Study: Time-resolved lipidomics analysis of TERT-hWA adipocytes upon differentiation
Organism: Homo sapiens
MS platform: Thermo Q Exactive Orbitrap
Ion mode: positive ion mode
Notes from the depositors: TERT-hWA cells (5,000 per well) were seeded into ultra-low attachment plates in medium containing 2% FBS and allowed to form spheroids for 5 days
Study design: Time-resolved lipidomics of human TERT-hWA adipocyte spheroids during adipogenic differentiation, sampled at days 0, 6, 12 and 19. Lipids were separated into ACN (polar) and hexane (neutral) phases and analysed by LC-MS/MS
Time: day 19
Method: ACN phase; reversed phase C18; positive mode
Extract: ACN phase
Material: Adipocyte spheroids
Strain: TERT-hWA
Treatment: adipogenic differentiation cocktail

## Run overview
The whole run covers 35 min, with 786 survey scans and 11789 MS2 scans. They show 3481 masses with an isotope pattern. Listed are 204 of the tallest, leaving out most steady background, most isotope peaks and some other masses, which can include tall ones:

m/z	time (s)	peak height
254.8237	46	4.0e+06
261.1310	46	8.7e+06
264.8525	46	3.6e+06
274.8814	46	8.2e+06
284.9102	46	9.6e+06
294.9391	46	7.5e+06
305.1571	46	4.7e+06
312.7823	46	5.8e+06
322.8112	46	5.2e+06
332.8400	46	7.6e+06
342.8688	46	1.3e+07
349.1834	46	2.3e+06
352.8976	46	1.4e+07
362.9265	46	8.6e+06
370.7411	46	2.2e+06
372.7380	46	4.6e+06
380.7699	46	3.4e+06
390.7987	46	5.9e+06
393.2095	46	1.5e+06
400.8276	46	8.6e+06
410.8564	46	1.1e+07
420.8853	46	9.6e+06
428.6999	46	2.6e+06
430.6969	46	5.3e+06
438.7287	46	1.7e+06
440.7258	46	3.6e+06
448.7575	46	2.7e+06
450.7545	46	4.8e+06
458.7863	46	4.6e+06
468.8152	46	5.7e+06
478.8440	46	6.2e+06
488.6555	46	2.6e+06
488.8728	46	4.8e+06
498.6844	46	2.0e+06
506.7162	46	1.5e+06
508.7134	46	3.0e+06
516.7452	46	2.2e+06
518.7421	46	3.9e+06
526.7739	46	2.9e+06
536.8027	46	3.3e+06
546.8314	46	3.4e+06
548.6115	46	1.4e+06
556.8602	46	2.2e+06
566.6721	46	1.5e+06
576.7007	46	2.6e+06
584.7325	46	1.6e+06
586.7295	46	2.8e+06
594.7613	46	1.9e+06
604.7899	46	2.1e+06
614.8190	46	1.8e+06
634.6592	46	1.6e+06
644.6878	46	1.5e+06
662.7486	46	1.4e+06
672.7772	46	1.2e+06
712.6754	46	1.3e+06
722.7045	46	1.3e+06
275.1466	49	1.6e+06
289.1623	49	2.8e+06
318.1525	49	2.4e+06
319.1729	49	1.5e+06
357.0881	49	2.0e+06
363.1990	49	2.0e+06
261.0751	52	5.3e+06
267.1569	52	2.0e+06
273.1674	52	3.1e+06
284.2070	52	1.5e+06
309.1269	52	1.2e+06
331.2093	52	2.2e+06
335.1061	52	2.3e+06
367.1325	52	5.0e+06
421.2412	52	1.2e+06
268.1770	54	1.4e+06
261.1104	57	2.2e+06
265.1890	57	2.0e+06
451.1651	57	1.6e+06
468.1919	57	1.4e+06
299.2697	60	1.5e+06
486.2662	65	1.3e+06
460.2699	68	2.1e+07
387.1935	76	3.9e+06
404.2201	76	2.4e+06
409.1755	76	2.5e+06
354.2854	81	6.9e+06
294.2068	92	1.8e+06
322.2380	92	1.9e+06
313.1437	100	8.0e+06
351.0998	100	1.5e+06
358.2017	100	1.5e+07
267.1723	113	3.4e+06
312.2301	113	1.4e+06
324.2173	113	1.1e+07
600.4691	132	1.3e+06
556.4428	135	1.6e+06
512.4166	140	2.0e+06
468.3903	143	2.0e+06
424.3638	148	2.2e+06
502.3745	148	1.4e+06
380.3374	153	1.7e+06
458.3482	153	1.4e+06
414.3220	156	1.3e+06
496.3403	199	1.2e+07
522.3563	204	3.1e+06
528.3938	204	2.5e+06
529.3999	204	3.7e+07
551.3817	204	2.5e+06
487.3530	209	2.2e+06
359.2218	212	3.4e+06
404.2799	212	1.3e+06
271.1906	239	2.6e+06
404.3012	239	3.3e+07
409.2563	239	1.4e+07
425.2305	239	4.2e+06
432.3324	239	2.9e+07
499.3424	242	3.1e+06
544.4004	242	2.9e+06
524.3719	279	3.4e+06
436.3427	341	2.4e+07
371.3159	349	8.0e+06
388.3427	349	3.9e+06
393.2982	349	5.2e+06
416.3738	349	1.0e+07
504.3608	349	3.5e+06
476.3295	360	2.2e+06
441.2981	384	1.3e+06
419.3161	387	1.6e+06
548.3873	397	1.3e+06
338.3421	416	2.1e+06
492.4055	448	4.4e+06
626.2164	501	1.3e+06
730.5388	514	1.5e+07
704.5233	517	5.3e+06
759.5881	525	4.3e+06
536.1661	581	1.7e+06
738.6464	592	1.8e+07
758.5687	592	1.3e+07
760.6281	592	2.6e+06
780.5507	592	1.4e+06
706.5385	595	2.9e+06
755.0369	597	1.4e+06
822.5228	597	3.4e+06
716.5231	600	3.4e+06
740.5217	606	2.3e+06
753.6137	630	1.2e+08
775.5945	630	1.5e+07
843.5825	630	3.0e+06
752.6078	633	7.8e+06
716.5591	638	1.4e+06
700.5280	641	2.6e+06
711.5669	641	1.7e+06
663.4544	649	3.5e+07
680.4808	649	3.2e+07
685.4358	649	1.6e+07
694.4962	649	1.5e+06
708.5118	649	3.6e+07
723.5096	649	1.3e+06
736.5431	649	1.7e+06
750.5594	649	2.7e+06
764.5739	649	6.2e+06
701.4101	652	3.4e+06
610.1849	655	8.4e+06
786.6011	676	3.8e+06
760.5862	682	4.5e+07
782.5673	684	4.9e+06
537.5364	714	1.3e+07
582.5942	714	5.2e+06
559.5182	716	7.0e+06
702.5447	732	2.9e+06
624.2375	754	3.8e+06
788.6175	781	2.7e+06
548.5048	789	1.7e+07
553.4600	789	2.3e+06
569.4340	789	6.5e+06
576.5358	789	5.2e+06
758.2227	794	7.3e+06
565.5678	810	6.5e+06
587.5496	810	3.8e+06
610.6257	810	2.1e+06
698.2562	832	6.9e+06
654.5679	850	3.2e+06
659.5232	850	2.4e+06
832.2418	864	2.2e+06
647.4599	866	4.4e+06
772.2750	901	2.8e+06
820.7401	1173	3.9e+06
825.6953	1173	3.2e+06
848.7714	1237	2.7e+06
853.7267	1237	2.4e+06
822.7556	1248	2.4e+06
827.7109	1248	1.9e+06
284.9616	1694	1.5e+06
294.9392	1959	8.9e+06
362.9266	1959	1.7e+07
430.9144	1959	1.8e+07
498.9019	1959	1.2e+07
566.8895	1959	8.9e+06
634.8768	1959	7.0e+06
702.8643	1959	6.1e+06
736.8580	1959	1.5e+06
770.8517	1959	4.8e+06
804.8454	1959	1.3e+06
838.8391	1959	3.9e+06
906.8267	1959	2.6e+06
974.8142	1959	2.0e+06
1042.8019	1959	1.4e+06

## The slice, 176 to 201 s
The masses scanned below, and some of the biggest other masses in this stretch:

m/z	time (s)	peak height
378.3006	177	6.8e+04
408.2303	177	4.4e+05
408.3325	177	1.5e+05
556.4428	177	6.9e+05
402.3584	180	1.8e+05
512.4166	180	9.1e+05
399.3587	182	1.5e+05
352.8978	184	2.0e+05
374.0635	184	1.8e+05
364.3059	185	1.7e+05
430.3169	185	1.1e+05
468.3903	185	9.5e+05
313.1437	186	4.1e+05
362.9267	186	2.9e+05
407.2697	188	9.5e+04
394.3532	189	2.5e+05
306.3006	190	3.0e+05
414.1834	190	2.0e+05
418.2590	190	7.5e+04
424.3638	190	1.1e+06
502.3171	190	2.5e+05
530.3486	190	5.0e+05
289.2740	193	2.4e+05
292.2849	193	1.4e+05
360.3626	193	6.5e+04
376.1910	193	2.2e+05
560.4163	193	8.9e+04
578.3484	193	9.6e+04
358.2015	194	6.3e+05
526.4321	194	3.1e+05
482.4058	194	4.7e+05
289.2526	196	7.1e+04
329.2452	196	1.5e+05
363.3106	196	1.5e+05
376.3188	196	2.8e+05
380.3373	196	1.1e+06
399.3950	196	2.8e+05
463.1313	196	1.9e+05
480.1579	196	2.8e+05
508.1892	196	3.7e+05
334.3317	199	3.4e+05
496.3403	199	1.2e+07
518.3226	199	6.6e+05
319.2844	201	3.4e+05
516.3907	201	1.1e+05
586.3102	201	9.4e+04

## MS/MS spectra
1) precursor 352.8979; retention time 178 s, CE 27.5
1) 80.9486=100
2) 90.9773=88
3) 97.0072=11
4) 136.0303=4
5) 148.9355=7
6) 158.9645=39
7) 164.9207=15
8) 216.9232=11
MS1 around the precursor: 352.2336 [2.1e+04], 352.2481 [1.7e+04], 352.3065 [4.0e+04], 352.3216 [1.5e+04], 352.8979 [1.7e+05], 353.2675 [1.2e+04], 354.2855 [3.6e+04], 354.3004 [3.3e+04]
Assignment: Likely inorganic or metal-containing ion. Confidence 0.80.

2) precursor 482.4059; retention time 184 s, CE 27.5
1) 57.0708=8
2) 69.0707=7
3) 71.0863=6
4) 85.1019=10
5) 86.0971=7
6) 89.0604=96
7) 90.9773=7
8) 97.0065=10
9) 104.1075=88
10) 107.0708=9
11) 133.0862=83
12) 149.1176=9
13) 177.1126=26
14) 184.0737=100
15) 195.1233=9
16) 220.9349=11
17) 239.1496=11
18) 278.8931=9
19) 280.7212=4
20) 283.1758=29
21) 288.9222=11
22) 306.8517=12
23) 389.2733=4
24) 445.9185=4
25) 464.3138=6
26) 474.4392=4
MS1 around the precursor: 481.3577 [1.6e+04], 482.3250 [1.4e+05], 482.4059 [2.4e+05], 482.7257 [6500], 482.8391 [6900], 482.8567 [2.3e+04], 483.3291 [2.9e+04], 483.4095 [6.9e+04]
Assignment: Small ions: 133.0862 C6H13O3+, 107.0708 C4H11O3+, 104.1075 C5H14NO+, 89.0604 C4H9O2+, 85.1019 C6H13+. Commonly read as 133.0862 (polyethylene glycol unit), 104.1075 (choline), 89.0604 (polyethylene glycol unit), though other structures fit.

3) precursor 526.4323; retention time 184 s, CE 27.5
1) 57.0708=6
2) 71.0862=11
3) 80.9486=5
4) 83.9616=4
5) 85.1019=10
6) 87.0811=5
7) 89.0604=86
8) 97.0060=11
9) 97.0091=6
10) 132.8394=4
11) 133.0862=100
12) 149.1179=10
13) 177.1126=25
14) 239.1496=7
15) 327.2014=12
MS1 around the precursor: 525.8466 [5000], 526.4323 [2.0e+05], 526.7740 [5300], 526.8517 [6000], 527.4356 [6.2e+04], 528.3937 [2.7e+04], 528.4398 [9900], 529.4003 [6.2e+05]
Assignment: Likely formula C27H56O8 ([M+NH4]+, ion C27H60NO8+). Confidence 0.90.
Candidates for C27H56O8 [M+NH4]+, with the chance of each:
- CCCCCCCCCCCCCOCCOCCOCCOCCOCCOCCOCCO: 0.27
- CC(C)CCCCCCCCCCOCCOCCOCCOCCOCCOCCOCCO: 0.07
- CCCCCCCCCCCC(C)OCCOCCOCCOCCOCCOCCOCCO (in silico): 0.04
- none of these: 0.62

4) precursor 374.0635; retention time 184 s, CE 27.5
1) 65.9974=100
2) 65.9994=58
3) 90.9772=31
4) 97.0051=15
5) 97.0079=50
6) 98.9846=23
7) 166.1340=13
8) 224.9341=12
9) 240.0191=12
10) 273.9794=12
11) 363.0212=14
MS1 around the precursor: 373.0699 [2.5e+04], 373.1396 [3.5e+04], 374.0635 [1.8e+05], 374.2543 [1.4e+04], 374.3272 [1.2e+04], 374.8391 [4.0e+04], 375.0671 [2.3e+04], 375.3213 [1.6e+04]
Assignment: Likely inorganic or metal-containing ion. This scan alone may not settle the call. Confidence 0.78.

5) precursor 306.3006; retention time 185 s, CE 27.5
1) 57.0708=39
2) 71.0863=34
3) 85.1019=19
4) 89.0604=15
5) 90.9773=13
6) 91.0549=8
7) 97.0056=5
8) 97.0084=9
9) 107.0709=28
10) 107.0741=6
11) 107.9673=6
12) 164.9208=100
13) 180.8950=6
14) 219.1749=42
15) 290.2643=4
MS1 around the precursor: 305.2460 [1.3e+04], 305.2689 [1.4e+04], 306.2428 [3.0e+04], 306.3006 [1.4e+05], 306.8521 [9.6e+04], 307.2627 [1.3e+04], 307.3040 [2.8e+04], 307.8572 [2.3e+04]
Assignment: Fragments: 71.0863 C5H11+, 57.0708 C4H9+. Likely formula C17H36O3 ([M+NH4]+, ion C17H40NO3+). Some main peaks are unassigned, so the spectrum may be mixed.

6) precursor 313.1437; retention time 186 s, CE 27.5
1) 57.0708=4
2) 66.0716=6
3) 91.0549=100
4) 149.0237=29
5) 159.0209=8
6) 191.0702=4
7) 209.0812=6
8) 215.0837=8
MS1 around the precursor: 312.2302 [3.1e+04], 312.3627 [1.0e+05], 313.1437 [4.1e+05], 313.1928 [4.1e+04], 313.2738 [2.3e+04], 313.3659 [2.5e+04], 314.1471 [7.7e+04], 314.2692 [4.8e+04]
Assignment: [M+H]+ of C19H20O4; probably Benzyl butyl phthalate, CCCCOC(=O)c1ccccc1C(=O)OCc1ccccc1 or a near isomer. Confidence 0.83.

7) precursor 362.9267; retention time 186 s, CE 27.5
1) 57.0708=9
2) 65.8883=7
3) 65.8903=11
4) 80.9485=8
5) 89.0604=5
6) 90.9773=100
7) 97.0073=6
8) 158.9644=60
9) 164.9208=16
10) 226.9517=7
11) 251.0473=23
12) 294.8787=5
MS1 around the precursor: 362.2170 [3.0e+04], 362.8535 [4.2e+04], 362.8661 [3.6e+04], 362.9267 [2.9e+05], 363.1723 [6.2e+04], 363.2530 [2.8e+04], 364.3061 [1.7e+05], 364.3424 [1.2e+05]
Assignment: Likely salt cluster ion. Confidence 0.94.

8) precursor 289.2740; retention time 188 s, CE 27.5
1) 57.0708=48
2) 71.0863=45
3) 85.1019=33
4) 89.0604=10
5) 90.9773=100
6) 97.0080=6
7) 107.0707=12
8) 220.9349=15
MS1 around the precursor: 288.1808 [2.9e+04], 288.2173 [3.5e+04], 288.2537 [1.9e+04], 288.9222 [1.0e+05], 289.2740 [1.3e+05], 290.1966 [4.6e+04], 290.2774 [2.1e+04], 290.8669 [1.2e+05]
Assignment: Likely formula C17H36O3 ([M+H]+, ion C17H37O3+). Confidence 0.98. The spectrum may be mixed.

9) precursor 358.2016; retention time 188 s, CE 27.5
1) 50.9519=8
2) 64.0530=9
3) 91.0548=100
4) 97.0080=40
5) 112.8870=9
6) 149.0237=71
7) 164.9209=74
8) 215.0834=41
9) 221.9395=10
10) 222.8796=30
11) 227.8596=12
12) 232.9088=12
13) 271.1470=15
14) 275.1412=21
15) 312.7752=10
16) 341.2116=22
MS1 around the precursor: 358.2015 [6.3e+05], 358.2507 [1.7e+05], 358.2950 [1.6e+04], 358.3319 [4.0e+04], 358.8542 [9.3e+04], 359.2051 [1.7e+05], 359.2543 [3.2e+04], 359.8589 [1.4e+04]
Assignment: Best ion formula, uncertain: C21H28NO4+. The call may need more than this one scan. Some main peaks are unassigned, so the spectrum may be mixed.

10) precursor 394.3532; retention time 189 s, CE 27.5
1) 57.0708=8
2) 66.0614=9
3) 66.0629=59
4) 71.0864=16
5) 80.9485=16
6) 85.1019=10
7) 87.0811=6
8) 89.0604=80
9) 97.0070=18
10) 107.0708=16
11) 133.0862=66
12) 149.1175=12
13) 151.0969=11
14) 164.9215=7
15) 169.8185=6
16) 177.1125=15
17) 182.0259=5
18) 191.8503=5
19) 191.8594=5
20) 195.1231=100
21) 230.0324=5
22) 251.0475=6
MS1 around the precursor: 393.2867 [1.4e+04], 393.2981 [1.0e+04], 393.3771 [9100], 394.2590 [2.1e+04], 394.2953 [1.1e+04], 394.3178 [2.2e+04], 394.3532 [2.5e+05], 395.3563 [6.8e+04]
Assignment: Fragment formulas: 195.1231 C8H19O5+, 149.1175 C7H17O3+, 107.0708 C4H11O3+, 71.0864 C5H11+. Likely formula C21H44O5 ([M+NH4]+, ion C21H48NO5+). Confidence 0.88.
Candidates for C21H44O5 [M+NH4]+, with the chance of each:
- 2-[2-[2-(2-tridecoxyethoxy)ethoxy]ethoxy]ethanol, CCCCCCCCCCCCCOCCOCCOCCOCCO: 0.23
- CCCCCCCCCCCC(C)OCCOCCOCCOCCO (in silico): 0.04
- none of these: 0.73

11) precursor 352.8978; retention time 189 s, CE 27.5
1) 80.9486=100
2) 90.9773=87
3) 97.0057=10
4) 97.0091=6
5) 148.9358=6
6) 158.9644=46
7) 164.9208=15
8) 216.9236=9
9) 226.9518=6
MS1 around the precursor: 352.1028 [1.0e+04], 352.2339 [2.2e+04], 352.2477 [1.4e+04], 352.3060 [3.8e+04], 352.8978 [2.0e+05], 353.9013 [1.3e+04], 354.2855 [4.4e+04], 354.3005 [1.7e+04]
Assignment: Likely inorganic or metal-containing ion. Confidence 0.80.

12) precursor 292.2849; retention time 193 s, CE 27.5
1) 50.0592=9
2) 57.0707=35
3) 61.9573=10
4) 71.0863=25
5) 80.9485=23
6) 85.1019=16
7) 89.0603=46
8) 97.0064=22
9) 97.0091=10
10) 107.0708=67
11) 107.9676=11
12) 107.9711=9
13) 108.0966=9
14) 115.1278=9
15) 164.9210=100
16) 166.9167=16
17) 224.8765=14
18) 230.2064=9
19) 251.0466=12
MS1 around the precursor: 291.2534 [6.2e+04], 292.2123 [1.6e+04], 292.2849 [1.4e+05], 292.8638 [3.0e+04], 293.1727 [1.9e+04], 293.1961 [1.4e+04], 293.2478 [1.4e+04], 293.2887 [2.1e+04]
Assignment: Ion formula C16H38NO3+; adduct and structure open. This scan alone may not settle the call. Some main peaks are unassigned, so the spectrum may be mixed.

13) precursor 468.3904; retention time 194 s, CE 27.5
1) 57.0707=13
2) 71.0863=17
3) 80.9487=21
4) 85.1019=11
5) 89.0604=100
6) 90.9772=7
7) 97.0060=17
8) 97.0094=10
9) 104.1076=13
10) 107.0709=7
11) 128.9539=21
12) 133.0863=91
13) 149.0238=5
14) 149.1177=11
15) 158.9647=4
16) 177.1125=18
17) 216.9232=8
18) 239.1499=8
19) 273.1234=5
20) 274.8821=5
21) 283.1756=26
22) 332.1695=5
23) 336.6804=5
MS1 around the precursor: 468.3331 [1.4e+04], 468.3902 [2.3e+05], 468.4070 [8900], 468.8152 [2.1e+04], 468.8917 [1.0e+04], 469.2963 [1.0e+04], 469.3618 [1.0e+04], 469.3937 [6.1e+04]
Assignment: Fragment formulas: 283.1756 C12H27O7+, 239.1499 C10H23O6+, 149.1177 C7H17O3+, 85.1019 C6H13+, 71.0863 C5H11+, 57.0707 C4H9+. Likely formula C24H50O7 ([M+NH4]+, ion C24H54NO7+). Confidence 0.78.
Candidates for C24H50O7 [M+NH4]+, with the chance of each:
- Hexaethylene glycol monododecyl ether, CCCCCCCCCCCCOCCOCCOCCOCCOCCOCCO: 0.19
- none of these: 0.81

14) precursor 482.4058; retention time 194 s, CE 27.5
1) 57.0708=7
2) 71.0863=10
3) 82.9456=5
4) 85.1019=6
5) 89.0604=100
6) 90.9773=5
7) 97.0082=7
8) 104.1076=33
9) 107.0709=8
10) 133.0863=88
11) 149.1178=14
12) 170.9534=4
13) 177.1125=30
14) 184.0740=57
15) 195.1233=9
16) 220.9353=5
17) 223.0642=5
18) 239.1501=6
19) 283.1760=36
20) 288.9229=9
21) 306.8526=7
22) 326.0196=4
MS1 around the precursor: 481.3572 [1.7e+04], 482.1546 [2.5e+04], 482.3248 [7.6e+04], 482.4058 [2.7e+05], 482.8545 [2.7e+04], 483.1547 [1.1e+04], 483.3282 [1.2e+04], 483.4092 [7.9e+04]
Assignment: Small ions: 149.1178 C7H17O3+, 133.0863 C6H13O3+, 107.0709 C4H11O3+, 104.1076 C5H14NO+, 89.0604 C4H9O2+. Commonly read as 133.0863 (polyethylene glycol unit), 104.1076 (choline), 89.0604 (polyethylene glycol unit), though other structures fit.

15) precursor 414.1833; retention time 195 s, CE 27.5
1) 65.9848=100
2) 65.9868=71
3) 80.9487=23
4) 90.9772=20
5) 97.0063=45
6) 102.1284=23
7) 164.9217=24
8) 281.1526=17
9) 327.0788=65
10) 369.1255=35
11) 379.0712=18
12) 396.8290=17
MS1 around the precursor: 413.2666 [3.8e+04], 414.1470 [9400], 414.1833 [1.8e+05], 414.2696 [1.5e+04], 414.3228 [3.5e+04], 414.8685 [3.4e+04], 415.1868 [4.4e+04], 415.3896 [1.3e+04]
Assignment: Precursor loses C2H7N to 369.1255. Small ions: 102.1284 C6H16N+.

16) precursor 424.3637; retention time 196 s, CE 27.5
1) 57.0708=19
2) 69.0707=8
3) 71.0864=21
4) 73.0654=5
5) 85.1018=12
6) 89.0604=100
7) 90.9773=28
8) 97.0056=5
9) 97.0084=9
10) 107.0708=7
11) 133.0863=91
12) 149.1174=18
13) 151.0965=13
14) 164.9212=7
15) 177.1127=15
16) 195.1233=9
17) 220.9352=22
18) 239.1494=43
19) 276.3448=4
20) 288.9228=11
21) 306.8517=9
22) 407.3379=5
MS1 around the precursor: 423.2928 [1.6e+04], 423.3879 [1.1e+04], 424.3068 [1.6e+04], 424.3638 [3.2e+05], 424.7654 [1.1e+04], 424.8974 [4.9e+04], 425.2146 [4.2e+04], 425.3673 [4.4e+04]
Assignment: Tentatively Laureth-5, CCCCCCCCCCCCOCCOCCOCCOCCOCCO or a related isomer (C22H46O6, [M+NH4]+). Confidence 0.59.

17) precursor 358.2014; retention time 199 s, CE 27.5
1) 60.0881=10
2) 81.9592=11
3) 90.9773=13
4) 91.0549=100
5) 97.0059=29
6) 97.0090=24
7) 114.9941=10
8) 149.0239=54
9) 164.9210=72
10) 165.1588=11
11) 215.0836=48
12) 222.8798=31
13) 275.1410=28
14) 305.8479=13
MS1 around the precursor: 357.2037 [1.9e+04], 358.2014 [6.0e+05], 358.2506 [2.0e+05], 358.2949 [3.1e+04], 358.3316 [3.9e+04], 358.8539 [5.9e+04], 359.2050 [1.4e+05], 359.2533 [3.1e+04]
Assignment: Best ion formula, uncertain: C21H28NO4+. The call may need more than this one scan. Some main peaks are unassigned, so the spectrum may be mixed.

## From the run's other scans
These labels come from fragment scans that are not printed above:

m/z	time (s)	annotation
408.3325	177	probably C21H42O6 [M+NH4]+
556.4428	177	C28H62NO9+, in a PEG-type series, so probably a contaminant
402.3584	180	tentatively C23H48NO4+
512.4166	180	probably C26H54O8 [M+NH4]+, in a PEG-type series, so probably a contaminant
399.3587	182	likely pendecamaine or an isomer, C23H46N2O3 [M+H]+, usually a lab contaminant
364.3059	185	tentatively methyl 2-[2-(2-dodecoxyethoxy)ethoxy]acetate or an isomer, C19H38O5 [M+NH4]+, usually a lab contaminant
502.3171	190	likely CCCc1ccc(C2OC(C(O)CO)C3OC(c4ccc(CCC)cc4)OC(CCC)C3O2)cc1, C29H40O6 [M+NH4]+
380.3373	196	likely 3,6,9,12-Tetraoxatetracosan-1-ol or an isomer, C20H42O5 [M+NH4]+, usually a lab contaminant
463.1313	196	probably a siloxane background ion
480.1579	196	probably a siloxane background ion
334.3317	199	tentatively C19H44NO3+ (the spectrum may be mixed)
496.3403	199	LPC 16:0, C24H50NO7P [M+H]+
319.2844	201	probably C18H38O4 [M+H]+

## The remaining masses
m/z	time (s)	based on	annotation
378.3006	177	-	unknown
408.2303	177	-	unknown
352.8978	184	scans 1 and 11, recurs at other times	probably an inorganic or metal-containing ion (perhaps background, or a peak's tail)
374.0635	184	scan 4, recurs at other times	probably an inorganic or metal-containing ion (perhaps background, or a peak's tail)
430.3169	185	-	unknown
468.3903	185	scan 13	probably C24H50O7 [M+NH4]+, in a PEG-type series, so probably a contaminant
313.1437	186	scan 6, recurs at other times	likely Benzyl butyl phthalate or an isomer, C19H20O4 [M+H]+, usually a lab contaminant (perhaps background, or a peak's tail)
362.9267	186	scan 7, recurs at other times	probably a salt cluster ion (perhaps background, or a peak's tail)
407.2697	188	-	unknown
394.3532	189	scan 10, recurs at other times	probably C21H44O5 [M+NH4]+ (perhaps background, or a peak's tail)
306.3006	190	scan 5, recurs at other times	probably C17H36O3 [M+NH4]+ (the spectrum may be mixed) (perhaps background, or a peak's tail)
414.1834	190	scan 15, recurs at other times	unknown (perhaps background, or a peak's tail)
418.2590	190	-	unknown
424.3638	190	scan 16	tentatively Laureth-5 or an isomer, C22H46O6 [M+NH4]+, usually a lab contaminant
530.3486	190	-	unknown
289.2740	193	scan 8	probably C17H36O3 [M+H]+ (the spectrum may be mixed)
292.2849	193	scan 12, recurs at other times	probably C16H38NO3+ (the spectrum may be mixed) (perhaps background, or a peak's tail)
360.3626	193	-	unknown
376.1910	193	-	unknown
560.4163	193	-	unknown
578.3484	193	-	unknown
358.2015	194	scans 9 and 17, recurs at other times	tentatively C21H28NO4+ (the spectrum may be mixed) (perhaps background, or a peak's tail)
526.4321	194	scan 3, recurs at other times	probably C27H56O8 [M+NH4]+ (perhaps background, or a peak's tail)
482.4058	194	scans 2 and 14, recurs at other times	unknown (perhaps background, or a peak's tail)
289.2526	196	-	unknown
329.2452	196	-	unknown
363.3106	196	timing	probably [M+H]+ of the molecule that gives 380.3373 (likely 3,6,9,12-Tetraoxatetracosan-1-ol or an isomer), usually a lab contaminant
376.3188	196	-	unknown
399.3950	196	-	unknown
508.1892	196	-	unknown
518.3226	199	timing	probably [M+Na]+ of the molecule that gives 496.3403 (LPC 16:0)
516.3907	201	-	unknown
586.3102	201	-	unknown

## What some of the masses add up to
- At 196 s, 2 masses probably come from one molecule, likely 3,6,9,12-Tetraoxatetracosan-1-ol or an isomer (C20H42O5), usually a lab contaminant: 380.3373 [M+NH4]+ and 363.3106 [M+H]+.
- At 199 s, 2 masses probably come from one molecule, LPC 16:0 (C24H50NO7P): 496.3403 [M+H]+ and 518.3226 [M+Na]+.